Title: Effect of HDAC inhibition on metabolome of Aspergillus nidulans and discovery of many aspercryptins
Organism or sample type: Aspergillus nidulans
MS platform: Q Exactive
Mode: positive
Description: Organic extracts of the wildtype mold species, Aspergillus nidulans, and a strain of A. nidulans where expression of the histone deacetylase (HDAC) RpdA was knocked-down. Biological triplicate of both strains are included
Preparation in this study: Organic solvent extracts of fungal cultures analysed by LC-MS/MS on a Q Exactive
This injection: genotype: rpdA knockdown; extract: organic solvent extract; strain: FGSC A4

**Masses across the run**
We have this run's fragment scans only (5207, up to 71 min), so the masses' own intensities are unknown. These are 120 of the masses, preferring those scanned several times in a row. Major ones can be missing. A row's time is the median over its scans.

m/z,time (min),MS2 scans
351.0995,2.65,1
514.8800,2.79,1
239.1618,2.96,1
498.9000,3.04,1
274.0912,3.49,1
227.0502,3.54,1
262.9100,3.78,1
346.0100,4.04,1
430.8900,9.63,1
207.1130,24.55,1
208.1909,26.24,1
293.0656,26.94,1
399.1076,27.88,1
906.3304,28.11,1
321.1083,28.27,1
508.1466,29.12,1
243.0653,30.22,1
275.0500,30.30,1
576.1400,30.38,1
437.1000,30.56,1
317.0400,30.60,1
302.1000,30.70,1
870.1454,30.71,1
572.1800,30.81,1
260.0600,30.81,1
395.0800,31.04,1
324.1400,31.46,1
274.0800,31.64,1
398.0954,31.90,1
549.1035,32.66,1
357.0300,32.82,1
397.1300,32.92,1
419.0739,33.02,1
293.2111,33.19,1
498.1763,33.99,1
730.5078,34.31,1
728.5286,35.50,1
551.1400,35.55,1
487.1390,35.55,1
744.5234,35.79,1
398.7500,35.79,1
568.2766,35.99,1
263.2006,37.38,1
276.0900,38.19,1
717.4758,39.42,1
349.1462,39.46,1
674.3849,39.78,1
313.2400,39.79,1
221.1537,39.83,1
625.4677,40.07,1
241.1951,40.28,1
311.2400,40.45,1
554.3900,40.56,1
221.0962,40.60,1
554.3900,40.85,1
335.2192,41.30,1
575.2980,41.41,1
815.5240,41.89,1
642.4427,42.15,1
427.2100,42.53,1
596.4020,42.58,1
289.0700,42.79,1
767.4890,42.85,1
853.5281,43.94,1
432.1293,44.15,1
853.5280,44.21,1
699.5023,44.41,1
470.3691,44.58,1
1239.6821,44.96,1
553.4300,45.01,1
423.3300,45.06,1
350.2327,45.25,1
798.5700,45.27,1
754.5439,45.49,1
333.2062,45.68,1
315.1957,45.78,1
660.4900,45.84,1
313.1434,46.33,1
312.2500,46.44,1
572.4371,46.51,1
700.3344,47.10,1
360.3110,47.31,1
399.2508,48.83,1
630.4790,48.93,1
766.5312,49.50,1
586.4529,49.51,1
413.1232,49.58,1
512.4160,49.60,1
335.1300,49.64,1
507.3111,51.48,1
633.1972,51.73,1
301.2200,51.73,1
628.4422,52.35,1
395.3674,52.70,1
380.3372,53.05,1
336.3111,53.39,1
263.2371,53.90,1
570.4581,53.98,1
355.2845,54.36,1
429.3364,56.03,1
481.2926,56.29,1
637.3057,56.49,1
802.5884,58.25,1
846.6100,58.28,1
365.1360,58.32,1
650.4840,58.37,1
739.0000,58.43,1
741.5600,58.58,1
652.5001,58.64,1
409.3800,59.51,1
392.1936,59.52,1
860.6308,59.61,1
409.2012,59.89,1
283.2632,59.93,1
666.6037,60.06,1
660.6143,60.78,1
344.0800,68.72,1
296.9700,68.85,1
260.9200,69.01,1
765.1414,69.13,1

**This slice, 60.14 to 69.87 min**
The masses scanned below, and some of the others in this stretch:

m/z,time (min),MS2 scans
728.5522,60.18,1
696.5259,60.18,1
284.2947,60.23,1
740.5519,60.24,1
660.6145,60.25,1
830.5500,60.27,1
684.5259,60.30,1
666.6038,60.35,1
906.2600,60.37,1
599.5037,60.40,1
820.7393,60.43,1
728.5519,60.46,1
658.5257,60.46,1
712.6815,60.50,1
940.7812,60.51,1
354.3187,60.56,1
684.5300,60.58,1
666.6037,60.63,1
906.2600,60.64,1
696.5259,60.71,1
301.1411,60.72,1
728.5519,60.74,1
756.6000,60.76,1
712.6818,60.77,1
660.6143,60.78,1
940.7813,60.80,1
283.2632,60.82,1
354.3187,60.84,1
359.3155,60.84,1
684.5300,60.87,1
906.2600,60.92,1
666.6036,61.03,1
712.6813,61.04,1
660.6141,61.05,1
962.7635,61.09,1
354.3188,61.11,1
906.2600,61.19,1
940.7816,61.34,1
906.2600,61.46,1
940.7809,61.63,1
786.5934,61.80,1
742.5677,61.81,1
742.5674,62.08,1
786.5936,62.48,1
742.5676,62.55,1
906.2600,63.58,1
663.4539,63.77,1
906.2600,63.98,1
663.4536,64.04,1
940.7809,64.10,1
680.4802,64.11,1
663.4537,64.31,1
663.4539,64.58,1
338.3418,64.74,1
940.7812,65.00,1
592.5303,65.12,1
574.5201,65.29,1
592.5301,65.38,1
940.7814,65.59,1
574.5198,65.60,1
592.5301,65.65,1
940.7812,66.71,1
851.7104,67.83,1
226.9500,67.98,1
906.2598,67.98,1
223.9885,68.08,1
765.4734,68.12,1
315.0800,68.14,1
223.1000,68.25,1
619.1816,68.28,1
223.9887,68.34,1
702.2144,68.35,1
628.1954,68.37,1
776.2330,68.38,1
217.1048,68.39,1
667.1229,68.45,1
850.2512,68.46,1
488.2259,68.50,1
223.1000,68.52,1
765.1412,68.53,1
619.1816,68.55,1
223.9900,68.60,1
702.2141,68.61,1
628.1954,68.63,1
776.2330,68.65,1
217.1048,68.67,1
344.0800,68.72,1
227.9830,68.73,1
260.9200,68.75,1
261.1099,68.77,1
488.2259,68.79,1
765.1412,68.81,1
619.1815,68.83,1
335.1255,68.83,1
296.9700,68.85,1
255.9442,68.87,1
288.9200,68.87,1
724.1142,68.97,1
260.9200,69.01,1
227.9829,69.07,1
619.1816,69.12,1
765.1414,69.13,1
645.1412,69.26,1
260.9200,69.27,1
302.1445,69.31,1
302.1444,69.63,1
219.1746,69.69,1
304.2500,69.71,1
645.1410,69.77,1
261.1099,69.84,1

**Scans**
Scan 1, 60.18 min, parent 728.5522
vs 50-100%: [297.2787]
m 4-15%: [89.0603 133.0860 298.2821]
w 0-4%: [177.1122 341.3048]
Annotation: C37H78NO12+; most likely C37H74O12 as [M+NH4]+. No structure assigned.
Annotated peaks: 89.0603: C4H9O2+; 133.0860: C6H13O3+; 297.2787: C19H37O2+
Ranked candidates for C37H74O12 [M+NH4]+: CCCCCCCCCCCCCCCCC(=O)OCCOCCOCCOCCOCCOCCOCCOCCOCCOCCO (in silico), p=0.19; something else, p=0.81

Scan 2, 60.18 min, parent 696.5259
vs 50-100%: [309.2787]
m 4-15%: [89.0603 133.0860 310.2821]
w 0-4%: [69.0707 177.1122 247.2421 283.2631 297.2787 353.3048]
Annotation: [M+NH4]+ of C36H70O11; a weak lead is CCCCCCCCC=CCCCCCCCC(=O)OCCOCCOCCOCCOCCOCCOCCOCCOCCO or something close to it.
Annotated peaks: 89.0603: C4H9O2+; 133.0860: C6H13O3+; 309.2787: C20H37O2+

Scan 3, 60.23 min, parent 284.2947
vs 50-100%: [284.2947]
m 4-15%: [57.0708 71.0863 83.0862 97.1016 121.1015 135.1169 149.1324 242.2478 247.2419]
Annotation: Best ion formula, uncertain: C18H38NO+.
Annotated peaks: 57.0708: C4H9+; 71.0863: C5H11+; 83.0862: C6H11+; 97.1016: C7H13+; 121.1015: C9H13+; 135.1169: C10H15+; 149.1324: C11H17+; 242.2478: C15H32NO+ (loss of C3H6); 284.2947: precursor

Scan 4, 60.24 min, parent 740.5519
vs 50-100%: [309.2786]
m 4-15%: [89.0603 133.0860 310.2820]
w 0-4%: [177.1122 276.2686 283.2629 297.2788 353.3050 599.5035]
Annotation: C38H78NO12+; most likely C38H74O12 as [M+NH4]+. No structure assigned. Class: Fatty Acyls.
Annotated peaks: 89.0603: C4H9O2+; 133.0860: C6H13O3+; 309.2786: C20H37O2+
Ranked candidates for C38H74O12 [M+NH4]+: CCCCCCCCC=CCCCCCCCC(=O)OCCOCCOCCOCCOCCOCCOCCOCCOCCOCCO (in silico), p=0.22; something else, p=0.78

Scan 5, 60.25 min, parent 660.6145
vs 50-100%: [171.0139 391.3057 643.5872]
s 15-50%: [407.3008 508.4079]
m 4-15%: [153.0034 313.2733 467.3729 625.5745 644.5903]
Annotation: Best ion formula, uncertain: C39H82NO6+.
Annotated peaks: 313.2733: C19H37O3+; 391.3057: C21H43O6+; 643.5872: C39H79O6+ (loss of NH3)

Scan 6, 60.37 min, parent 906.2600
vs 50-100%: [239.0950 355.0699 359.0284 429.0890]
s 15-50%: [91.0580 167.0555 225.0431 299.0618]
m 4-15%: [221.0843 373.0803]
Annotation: Reads as siloxane background ion.

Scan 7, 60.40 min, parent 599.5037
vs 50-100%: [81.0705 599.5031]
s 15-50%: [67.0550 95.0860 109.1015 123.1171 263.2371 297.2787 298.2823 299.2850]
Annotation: Best ion formula, uncertain: C39H67O4+.
Annotated peaks: 67.0550: C5H7+; 81.0705: C6H9+; 95.0860: C7H11+; 109.1015: C8H13+; 123.1171: C9H15+; 263.2371: C18H31O+; 297.2787: C19H37O2+; 599.5031: precursor

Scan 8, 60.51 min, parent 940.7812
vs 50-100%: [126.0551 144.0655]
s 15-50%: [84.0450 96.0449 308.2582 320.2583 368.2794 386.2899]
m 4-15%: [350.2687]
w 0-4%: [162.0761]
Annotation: Small ions: 144.0655 C6H10NO3+, 96.0449 C5H6NO+, 84.0450 C4H6NO+. No formula scored well. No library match.

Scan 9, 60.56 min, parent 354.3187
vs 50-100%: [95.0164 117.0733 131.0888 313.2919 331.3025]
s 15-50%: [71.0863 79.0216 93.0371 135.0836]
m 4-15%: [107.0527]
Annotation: Small ions: 71.0863 C5H11+. No formula scored well. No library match.

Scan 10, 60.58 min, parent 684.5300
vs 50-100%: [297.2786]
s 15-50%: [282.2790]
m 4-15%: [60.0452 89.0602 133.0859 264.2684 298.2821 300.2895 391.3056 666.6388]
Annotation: C35H74NO11+; most likely C35H70O11 as [M+NH4]+. No structure assigned. Class: Fatty Acyls.
Annotated peaks: 89.0602: C4H9O2+; 133.0859: C6H13O3+; 264.2684: C18H34N+; 282.2790: C18H36NO+; 297.2786: C19H37O2+; 300.2895: C18H38NO2+; 391.3056: C21H43O6+
Ranked candidates for C35H70O11 [M+NH4]+: CCCCCCCCCCCCCCCCC(=O)OCCOCCOCCOCCOCCOCCOCCOCCOCCO (in silico), p=0.16; something else, p=0.84

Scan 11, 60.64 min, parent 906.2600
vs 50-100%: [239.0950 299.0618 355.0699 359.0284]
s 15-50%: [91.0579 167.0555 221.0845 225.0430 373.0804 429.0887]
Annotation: Reads as siloxane background ion.

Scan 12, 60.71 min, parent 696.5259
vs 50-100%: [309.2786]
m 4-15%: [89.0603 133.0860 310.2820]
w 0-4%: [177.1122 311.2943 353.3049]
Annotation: [M+NH4]+ of C36H70O11; a weak lead is CCCCCCCCC=CCCCCCCCC(=O)OCCOCCOCCOCCOCCOCCOCCOCCOCCO or something close to it. Class: Fatty Acyls.
Annotated peaks: 89.0603: C4H9O2+; 133.0860: C6H13O3+; 309.2786: C20H37O2+

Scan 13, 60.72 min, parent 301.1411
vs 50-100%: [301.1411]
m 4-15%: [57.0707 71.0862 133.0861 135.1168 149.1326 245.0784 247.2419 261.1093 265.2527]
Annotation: Best ion formula, uncertain: C13H21N2O6+. This spectrum alone may not be enough to confirm it.
Annotated peaks: 57.0707: C4H9+; 71.0862: C5H11+; 133.0861: C6H13O3+; 135.1168: C10H15+; 149.1326: C11H17+; 245.0784: C9H13N2O6+ (loss of C4H8); 261.1093: C10H17N2O6+ (loss of C3H4); 301.1411: precursor

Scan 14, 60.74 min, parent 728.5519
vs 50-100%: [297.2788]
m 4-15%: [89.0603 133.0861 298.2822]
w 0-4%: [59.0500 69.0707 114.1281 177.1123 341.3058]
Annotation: C37H78NO12+; most likely C37H74O12 as [M+NH4]+. No structure assigned.
Annotated peaks: 89.0603: C4H9O2+; 133.0861: C6H13O3+; 297.2788: C19H37O2+
Ranked candidates for C37H74O12 [M+NH4]+: CCCCCCCCCCCCCCCCC(=O)OCCOCCOCCOCCOCCOCCOCCOCCOCCOCCO (in silico), p=0.19; something else, p=0.81

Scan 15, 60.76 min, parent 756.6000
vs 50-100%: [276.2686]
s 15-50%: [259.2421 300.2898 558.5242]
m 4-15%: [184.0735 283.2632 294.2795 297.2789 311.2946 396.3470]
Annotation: C43H82NO9+; most likely C43H81NO9 as [M+H]+. No structure assigned. Class: Sphingolipids.
Annotated peaks: 259.2421: C19H31+; 276.2686: C19H34N+; 283.2632: C18H35O2+; 294.2795: C19H36NO+; 297.2789: C19H37O2+; 300.2898: C18H38NO2+; 311.2946: C20H39O2+; 396.3470: C24H46NO3+; 558.5242: C37H68NO2+

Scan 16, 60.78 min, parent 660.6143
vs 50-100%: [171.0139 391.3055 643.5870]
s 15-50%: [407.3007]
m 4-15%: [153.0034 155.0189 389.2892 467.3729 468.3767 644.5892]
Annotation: Best ion formula, uncertain: C39H82NO6+.
Annotated peaks: 391.3055: C21H43O6+; 643.5870: C39H79O6+ (loss of NH3)

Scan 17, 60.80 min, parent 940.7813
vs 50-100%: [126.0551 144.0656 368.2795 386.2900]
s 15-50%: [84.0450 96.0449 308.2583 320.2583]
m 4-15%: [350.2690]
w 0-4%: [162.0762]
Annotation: Small ions: 144.0656 C6H10NO3+, 96.0449 C5H6NO+, 84.0450 C4H6NO+. No formula scored well. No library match.

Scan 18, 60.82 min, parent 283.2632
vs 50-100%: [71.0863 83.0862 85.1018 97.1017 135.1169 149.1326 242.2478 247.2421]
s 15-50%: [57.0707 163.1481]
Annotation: Ion formula C18H35O2+; adduct and structure open.
Annotated peaks: 57.0707: C4H9+; 71.0863: C5H11+; 83.0862: C6H11+; 85.1018: C6H13+; 97.1017: C7H13+; 135.1169: C10H15+; 149.1326: C11H17+; 247.2421: C18H31+ (loss of 2 H2O)

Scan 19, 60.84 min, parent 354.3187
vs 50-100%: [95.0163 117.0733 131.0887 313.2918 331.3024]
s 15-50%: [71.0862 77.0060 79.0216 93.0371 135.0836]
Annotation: Small ions: 71.0862 C5H11+. No formula scored well. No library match.

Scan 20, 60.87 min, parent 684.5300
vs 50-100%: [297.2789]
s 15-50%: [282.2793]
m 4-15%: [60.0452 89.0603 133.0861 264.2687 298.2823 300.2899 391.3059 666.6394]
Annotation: C35H74NO11+; most likely C35H70O11 as [M+NH4]+. No structure assigned. Class: Fatty Acyls.
Annotated peaks: 89.0603: C4H9O2+; 133.0861: C6H13O3+; 264.2687: C18H34N+; 282.2793: C18H36NO+; 297.2789: C19H37O2+; 300.2899: C18H38NO2+; 391.3059: C21H43O6+
Ranked candidates for C35H70O11 [M+NH4]+: CCCCCCCCCCCCCCCCC(=O)OCCOCCOCCOCCOCCOCCOCCOCCOCCO (in silico), p=0.16; something else, p=0.84

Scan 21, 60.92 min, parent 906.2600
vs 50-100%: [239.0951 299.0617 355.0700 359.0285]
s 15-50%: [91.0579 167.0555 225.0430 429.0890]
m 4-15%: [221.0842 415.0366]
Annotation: Reads as siloxane background ion.

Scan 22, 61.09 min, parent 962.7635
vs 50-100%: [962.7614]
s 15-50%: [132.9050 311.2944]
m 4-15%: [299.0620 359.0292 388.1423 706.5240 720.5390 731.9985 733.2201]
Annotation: No formula scored well. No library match.

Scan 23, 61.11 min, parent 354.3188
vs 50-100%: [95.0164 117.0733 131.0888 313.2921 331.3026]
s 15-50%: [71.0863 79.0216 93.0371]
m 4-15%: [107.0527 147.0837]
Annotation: Small ions: 71.0863 C5H11+. No formula scored well. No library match.

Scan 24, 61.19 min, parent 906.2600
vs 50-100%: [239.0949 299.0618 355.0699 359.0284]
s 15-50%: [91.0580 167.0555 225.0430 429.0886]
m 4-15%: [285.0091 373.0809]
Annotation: Reads as siloxane background ion.

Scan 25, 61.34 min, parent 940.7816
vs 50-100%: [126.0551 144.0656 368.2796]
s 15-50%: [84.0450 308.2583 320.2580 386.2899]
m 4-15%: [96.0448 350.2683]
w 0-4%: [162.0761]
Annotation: Small ions: 144.0656 C6H10NO3+, 96.0448 C5H6NO+, 84.0450 C4H6NO+. No formula scored well. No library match.

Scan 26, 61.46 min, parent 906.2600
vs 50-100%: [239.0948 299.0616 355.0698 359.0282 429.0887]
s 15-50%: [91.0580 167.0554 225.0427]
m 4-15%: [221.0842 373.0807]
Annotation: Reads as siloxane background ion.

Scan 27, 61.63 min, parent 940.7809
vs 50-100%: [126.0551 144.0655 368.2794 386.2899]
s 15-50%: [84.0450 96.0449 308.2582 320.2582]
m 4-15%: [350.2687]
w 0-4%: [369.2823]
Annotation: Small ions: 144.0655 C6H10NO3+, 96.0449 C5H6NO+, 84.0450 C4H6NO+. No formula scored well. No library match.

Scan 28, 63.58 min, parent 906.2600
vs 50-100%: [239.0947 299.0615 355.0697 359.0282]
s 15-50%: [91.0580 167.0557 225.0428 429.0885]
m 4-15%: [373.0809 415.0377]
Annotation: Reads as siloxane background ion.

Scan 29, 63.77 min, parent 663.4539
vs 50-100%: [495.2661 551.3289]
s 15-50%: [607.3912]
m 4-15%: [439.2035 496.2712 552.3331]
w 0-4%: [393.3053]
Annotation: Tentatively Tris(2,4-di-tert-butylphenyl)phosphate, CC(C)(C)c1ccc(OP(=O)(Oc2ccc(C(C)(C)C)cc2C(C)(C)C)Oc2ccc(C(C)(C)C)cc2C(C)(C)C)c(C(C)(C)C)c1 (C42H63O4P, [M+H]+). Class: Organic phosphoric acids and derivatives.
Annotated peaks: 439.2035: C26H32O4P+; 495.2661: C30H40O4P+; 551.3289: C34H48O4P+; 607.3912: C38H56O4P+ (loss of C4H8)
Ranked candidates for C42H63O4P [M+H]+: Tris(2,4-di-tert-butylphenyl)phosphate, CC(C)(C)c1ccc(OP(=O)(Oc2ccc(C(C)(C)C)cc2C(C)(C)C)Oc2ccc(C(C)(C)C)cc2C(C)(C)C)c(C(C)(C)C)c1, p=0.55; something else, p=0.45

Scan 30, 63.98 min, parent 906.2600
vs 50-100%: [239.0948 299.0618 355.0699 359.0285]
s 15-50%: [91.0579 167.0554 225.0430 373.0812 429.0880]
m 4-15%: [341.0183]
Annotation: Reads as siloxane background ion.

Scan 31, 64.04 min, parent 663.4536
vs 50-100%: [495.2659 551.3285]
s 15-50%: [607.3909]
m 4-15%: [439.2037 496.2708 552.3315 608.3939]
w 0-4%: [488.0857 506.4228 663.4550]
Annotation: Tentatively Tris(2,4-di-tert-butylphenyl)phosphate, CC(C)(C)c1ccc(OP(=O)(Oc2ccc(C(C)(C)C)cc2C(C)(C)C)Oc2ccc(C(C)(C)C)cc2C(C)(C)C)c(C(C)(C)C)c1 (C42H63O4P, [M+H]+). Class: Organic phosphoric acids and derivatives.
Annotated peaks: 439.2037: C26H32O4P+; 495.2659: C30H40O4P+; 551.3285: C34H48O4P+; 607.3909: C38H56O4P+ (loss of C4H8); 663.4550: precursor
Ranked candidates for C42H63O4P [M+H]+: Tris(2,4-di-tert-butylphenyl)phosphate, CC(C)(C)c1ccc(OP(=O)(Oc2ccc(C(C)(C)C)cc2C(C)(C)C)Oc2ccc(C(C)(C)C)cc2C(C)(C)C)c(C(C)(C)C)c1, p=0.55; something else, p=0.45

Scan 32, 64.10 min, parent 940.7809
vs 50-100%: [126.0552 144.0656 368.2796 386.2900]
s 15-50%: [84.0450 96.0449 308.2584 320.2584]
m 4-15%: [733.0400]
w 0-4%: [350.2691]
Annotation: Small ions: 144.0656 C6H10NO3+, 96.0449 C5H6NO+, 84.0450 C4H6NO+. No formula scored well. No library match.

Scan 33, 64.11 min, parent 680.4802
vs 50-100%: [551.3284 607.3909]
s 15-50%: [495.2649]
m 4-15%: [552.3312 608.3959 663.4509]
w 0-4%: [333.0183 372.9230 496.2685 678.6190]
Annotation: Comes out with scan 31, and together they fit one molecule, C42H63O4P, as [M+H]+ there and [M+NH4]+ here. [M+NH4]+ of C42H63O4P; a weak lead is Tris(2,4-di-tert-butylphenyl)phosphate, CC(C)(C)c1ccc(OP(=O)(Oc2ccc(C(C)(C)C)cc2C(C)(C)C)Oc2ccc(C(C)(C)C)cc2C(C)(C)C)c(C(C)(C)C)c1 or something close to it. Class: Organic phosphoric acids and derivatives.
Annotated peaks: 495.2649: C30H40O4P+; 551.3284: C34H48O4P+; 607.3909: C38H56O4P+ (loss of C4H11N)
Ranked candidates for C42H63O4P [M+NH4]+: Tris(2,4-di-tert-butylphenyl)phosphate, CC(C)(C)c1ccc(OP(=O)(Oc2ccc(C(C)(C)C)cc2C(C)(C)C)Oc2ccc(C(C)(C)C)cc2C(C)(C)C)c(C(C)(C)C)c1, p=0.31; something else, p=0.69

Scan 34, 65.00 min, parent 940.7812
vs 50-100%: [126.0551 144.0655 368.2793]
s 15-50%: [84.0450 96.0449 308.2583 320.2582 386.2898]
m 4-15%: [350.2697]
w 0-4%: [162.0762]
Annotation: Small ions: 144.0655 C6H10NO3+, 96.0449 C5H6NO+, 84.0450 C4H6NO+. No formula scored well. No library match.

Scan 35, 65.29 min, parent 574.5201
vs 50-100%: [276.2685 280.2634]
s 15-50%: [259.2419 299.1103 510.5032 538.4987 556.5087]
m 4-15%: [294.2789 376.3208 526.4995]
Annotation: Likely the lipid Cer 37:4;O2 (C37H67NO3, [M+H]+).
Annotated peaks: 259.2419: C19H31+; 276.2685: C19H34N+; 280.2634: C18H34NO+; 294.2789: C19H36NO+; 376.3208: C24H42NO2+; 510.5032: C36H64N+ (loss of CH2O2 + H2O); 526.4995: C36H64NO+ (loss of CH4O2); 538.4987: C37H64NO+ (loss of 2 H2O); 556.5087: C37H66NO2+ (loss of H2O)

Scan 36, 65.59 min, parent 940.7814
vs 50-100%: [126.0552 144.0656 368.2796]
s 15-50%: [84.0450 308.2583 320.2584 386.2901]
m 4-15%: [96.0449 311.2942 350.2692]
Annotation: Small ions: 144.0656 C6H10NO3+, 96.0449 C5H6NO+, 84.0450 C4H6NO+. No formula scored well. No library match.

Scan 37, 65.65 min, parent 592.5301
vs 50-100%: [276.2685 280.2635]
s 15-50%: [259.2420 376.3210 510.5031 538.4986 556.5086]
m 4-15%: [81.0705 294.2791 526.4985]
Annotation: Best ion formula, uncertain: C37H70NO4+.
Annotated peaks: 81.0705: C6H9+; 259.2420: C19H31+; 276.2685: C19H34N+; 280.2635: C18H34NO+; 294.2791: C19H36NO+; 376.3210: C24H42NO2+; 510.5031: C36H64N+; 526.4985: C36H64NO+; 538.4986: C37H64NO+ (loss of 3 H2O); 556.5086: C37H66NO2+ (loss of 2 H2O)

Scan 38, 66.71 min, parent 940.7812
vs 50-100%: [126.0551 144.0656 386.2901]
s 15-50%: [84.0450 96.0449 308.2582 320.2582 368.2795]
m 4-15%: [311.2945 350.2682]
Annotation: Small ions: 144.0656 C6H10NO3+, 96.0449 C5H6NO+, 84.0450 C4H6NO+. No formula scored well. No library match.

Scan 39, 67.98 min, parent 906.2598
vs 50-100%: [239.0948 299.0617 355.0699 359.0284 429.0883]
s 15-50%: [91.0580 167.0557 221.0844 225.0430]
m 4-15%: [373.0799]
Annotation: Reads as siloxane background ion.

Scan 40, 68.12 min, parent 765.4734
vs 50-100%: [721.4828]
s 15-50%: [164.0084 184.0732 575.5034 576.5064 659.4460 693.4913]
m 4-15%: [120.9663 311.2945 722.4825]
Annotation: Precursor loses CO2 to 721.4828. No formula scored well. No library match.

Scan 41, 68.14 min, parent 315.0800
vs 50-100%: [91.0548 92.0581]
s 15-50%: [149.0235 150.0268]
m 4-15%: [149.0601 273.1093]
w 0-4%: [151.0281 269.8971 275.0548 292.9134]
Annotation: Small ions: 91.0548 C7H7+. Candidate ion formulas, none certain: C10H16N2NaO8+, score 0.39. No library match.

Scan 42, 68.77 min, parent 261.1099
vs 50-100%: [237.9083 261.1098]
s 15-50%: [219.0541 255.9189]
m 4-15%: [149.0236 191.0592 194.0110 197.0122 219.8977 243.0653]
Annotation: Best ion formula, uncertain: C13H18NaO4+. This spectrum alone may not be enough to confirm it. Much of the strong signal is not assigned to this ion.

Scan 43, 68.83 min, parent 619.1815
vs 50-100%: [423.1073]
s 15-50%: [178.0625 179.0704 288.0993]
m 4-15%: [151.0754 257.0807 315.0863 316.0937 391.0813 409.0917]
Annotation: Candidate ion formulas, none certain: C33H31O12+, score 0.66. Top candidate: [M+H]+ of C33H30O12. Under C33H31O12+: fragments: 423.1073 C23H19O8+, 409.0917 C22H17O8+, 391.0813 C22H15O7+, 315.0863 C17H15O6+, 257.0807 C15H13O4+, 179.0704 C10H11O3+, 151.0754 C9H11O2+. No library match.

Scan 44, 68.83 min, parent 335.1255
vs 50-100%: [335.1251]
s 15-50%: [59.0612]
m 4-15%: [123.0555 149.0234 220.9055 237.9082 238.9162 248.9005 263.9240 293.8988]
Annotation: Ion formula C19H20NaO4+; adduct and structure open. This ion alone may not settle the call.

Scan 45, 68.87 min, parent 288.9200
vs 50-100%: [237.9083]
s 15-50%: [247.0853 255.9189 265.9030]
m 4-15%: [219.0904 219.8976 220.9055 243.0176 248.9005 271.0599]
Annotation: No formula scored well. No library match.

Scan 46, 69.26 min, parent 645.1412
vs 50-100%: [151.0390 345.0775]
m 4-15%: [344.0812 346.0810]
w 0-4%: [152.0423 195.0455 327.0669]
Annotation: No formula scored well. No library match.

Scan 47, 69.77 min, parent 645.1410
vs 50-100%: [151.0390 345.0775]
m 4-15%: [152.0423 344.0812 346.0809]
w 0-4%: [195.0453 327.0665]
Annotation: No formula scored well. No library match.

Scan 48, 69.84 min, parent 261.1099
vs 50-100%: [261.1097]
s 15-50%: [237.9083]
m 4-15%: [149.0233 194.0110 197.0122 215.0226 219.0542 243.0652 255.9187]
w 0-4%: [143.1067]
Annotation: Ion formula C13H18NaO4+; adduct and structure open. This ion alone may not settle the call.

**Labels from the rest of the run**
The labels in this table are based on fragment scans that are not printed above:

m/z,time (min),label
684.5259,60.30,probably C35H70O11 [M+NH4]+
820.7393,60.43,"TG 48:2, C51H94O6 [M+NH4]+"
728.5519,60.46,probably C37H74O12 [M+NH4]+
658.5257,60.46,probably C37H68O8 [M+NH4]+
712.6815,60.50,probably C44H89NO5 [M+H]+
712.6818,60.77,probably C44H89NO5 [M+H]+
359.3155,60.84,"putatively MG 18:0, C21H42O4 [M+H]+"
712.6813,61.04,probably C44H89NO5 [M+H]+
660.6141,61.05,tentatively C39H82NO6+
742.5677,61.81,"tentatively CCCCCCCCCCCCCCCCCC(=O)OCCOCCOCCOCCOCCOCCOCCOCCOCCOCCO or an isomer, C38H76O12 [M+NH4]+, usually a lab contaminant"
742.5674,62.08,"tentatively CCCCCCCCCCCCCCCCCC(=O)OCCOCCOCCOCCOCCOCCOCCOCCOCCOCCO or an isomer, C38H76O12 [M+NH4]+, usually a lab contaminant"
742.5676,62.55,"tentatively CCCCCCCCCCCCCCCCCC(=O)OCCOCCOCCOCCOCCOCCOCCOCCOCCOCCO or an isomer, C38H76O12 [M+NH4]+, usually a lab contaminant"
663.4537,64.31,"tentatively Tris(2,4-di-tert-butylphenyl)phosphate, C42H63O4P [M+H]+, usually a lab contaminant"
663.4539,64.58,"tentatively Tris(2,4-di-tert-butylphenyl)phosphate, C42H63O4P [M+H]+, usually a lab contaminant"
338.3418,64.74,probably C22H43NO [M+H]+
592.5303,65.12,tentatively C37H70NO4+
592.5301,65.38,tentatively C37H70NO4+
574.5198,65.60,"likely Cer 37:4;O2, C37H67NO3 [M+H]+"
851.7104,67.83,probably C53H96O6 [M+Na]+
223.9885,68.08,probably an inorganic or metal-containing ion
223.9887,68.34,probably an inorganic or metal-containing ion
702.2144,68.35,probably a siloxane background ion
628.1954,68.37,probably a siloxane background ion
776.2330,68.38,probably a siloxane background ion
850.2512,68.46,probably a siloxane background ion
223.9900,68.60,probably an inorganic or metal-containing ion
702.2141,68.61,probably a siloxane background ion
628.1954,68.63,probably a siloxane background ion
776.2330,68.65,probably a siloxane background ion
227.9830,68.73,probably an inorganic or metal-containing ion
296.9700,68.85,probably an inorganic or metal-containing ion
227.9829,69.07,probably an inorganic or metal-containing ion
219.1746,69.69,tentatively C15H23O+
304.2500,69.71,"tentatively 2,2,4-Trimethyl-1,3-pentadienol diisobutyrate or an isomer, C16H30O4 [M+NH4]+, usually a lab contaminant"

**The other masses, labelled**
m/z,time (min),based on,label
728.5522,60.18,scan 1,probably C37H74O12 [M+NH4]+
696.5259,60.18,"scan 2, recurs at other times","tentatively CCCCCCCCC=CCCCCCCCC(=O)OCCOCCOCCOCCOCCOCCOCCOCCOCCO or an isomer, C36H70O11 [M+NH4]+, usually a lab contaminant (perhaps background, or a peak's tail)"
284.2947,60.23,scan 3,tentatively C18H38NO+
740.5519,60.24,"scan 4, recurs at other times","probably C38H74O12 [M+NH4]+ (perhaps background, or a peak's tail)"
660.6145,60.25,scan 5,tentatively C39H82NO6+
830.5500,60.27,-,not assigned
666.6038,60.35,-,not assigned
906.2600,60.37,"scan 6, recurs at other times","probably a siloxane background ion (perhaps background, or a peak's tail)"
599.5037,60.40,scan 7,tentatively C39H67O4+
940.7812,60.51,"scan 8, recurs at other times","not assigned (perhaps background, or a peak's tail)"
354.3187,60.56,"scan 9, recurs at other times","not assigned (perhaps background, or a peak's tail)"
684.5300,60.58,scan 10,probably C35H70O11 [M+NH4]+
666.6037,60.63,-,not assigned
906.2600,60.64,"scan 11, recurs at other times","probably a siloxane background ion (perhaps background, or a peak's tail)"
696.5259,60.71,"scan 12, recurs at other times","tentatively CCCCCCCCC=CCCCCCCCC(=O)OCCOCCOCCOCCOCCOCCOCCOCCOCCO or an isomer, C36H70O11 [M+NH4]+, usually a lab contaminant (perhaps background, or a peak's tail)"
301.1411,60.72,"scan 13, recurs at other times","tentatively C13H21N2O6+ (perhaps background, or a peak's tail)"
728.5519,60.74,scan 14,probably C37H74O12 [M+NH4]+
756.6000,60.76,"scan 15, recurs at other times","probably C43H81NO9 [M+H]+ (perhaps background, or a peak's tail)"
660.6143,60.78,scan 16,tentatively C39H82NO6+
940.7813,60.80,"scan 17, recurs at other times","not assigned (perhaps background, or a peak's tail)"
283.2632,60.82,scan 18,C18H35O2+
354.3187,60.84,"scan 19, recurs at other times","not assigned (perhaps background, or a peak's tail)"
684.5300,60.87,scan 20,probably C35H70O11 [M+NH4]+
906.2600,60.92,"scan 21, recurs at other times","probably a siloxane background ion (perhaps background, or a peak's tail)"
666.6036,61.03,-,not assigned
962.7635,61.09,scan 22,not assigned
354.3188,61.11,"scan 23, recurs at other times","not assigned (perhaps background, or a peak's tail)"
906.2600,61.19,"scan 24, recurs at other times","probably a siloxane background ion (perhaps background, or a peak's tail)"
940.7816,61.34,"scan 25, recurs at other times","not assigned (perhaps background, or a peak's tail)"
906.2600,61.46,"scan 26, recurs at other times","probably a siloxane background ion (perhaps background, or a peak's tail)"
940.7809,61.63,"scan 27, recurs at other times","not assigned (perhaps background, or a peak's tail)"
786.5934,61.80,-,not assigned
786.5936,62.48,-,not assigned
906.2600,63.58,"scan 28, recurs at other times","probably a siloxane background ion (perhaps background, or a peak's tail)"
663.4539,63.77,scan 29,"tentatively Tris(2,4-di-tert-butylphenyl)phosphate, C42H63O4P [M+H]+, usually a lab contaminant"
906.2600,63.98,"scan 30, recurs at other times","probably a siloxane background ion (perhaps background, or a peak's tail)"
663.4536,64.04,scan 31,"tentatively Tris(2,4-di-tert-butylphenyl)phosphate, C42H63O4P [M+H]+, usually a lab contaminant"
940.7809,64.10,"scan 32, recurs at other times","not assigned (perhaps background, or a peak's tail)"
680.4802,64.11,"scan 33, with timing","probably [M+NH4]+ of the molecule that gives 663.4536 (tentatively Tris(2,4-di-tert-butylphenyl)phosphate), usually a lab contaminant"
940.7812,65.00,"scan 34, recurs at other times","not assigned (perhaps background, or a peak's tail)"
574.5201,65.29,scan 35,"likely Cer 37:4;O2, C37H67NO3 [M+H]+"
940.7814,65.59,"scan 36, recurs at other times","not assigned (perhaps background, or a peak's tail)"
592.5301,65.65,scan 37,tentatively C37H70NO4+
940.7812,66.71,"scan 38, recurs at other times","not assigned (perhaps background, or a peak's tail)"
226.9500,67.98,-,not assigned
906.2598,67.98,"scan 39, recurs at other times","probably a siloxane background ion (perhaps background, or a peak's tail)"
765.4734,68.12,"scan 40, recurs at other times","not assigned (perhaps background, or a peak's tail)"
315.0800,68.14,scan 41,not assigned
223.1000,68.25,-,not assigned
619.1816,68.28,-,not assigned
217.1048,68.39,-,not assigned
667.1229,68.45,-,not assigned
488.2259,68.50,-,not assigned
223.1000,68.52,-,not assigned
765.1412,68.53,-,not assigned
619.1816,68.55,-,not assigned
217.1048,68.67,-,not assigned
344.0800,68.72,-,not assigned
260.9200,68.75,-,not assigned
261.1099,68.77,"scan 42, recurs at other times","tentatively C13H18NaO4+ (the spectrum may be mixed) (perhaps background, or a peak's tail)"
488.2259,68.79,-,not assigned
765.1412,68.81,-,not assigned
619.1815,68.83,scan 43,not assigned
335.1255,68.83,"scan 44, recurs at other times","probably C19H20NaO4+ (perhaps background, or a peak's tail)"
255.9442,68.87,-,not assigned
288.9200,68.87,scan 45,not assigned
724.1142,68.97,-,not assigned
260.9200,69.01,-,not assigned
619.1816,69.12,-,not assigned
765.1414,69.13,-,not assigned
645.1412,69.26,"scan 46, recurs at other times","not assigned (perhaps background, or a peak's tail)"
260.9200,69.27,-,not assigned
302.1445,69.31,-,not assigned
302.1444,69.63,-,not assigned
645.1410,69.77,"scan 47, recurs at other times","not assigned (perhaps background, or a peak's tail)"
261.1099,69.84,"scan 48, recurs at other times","probably C13H18NaO4+ (perhaps background, or a peak's tail)"

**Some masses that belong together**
- At 64.04 min, 2 masses probably come from one molecule, tentatively Tris(2,4-di-tert-butylphenyl)phosphate (C42H63O4P), usually a lab contaminant: 663.4536 [M+H]+ and 680.4802 [M+NH4]+.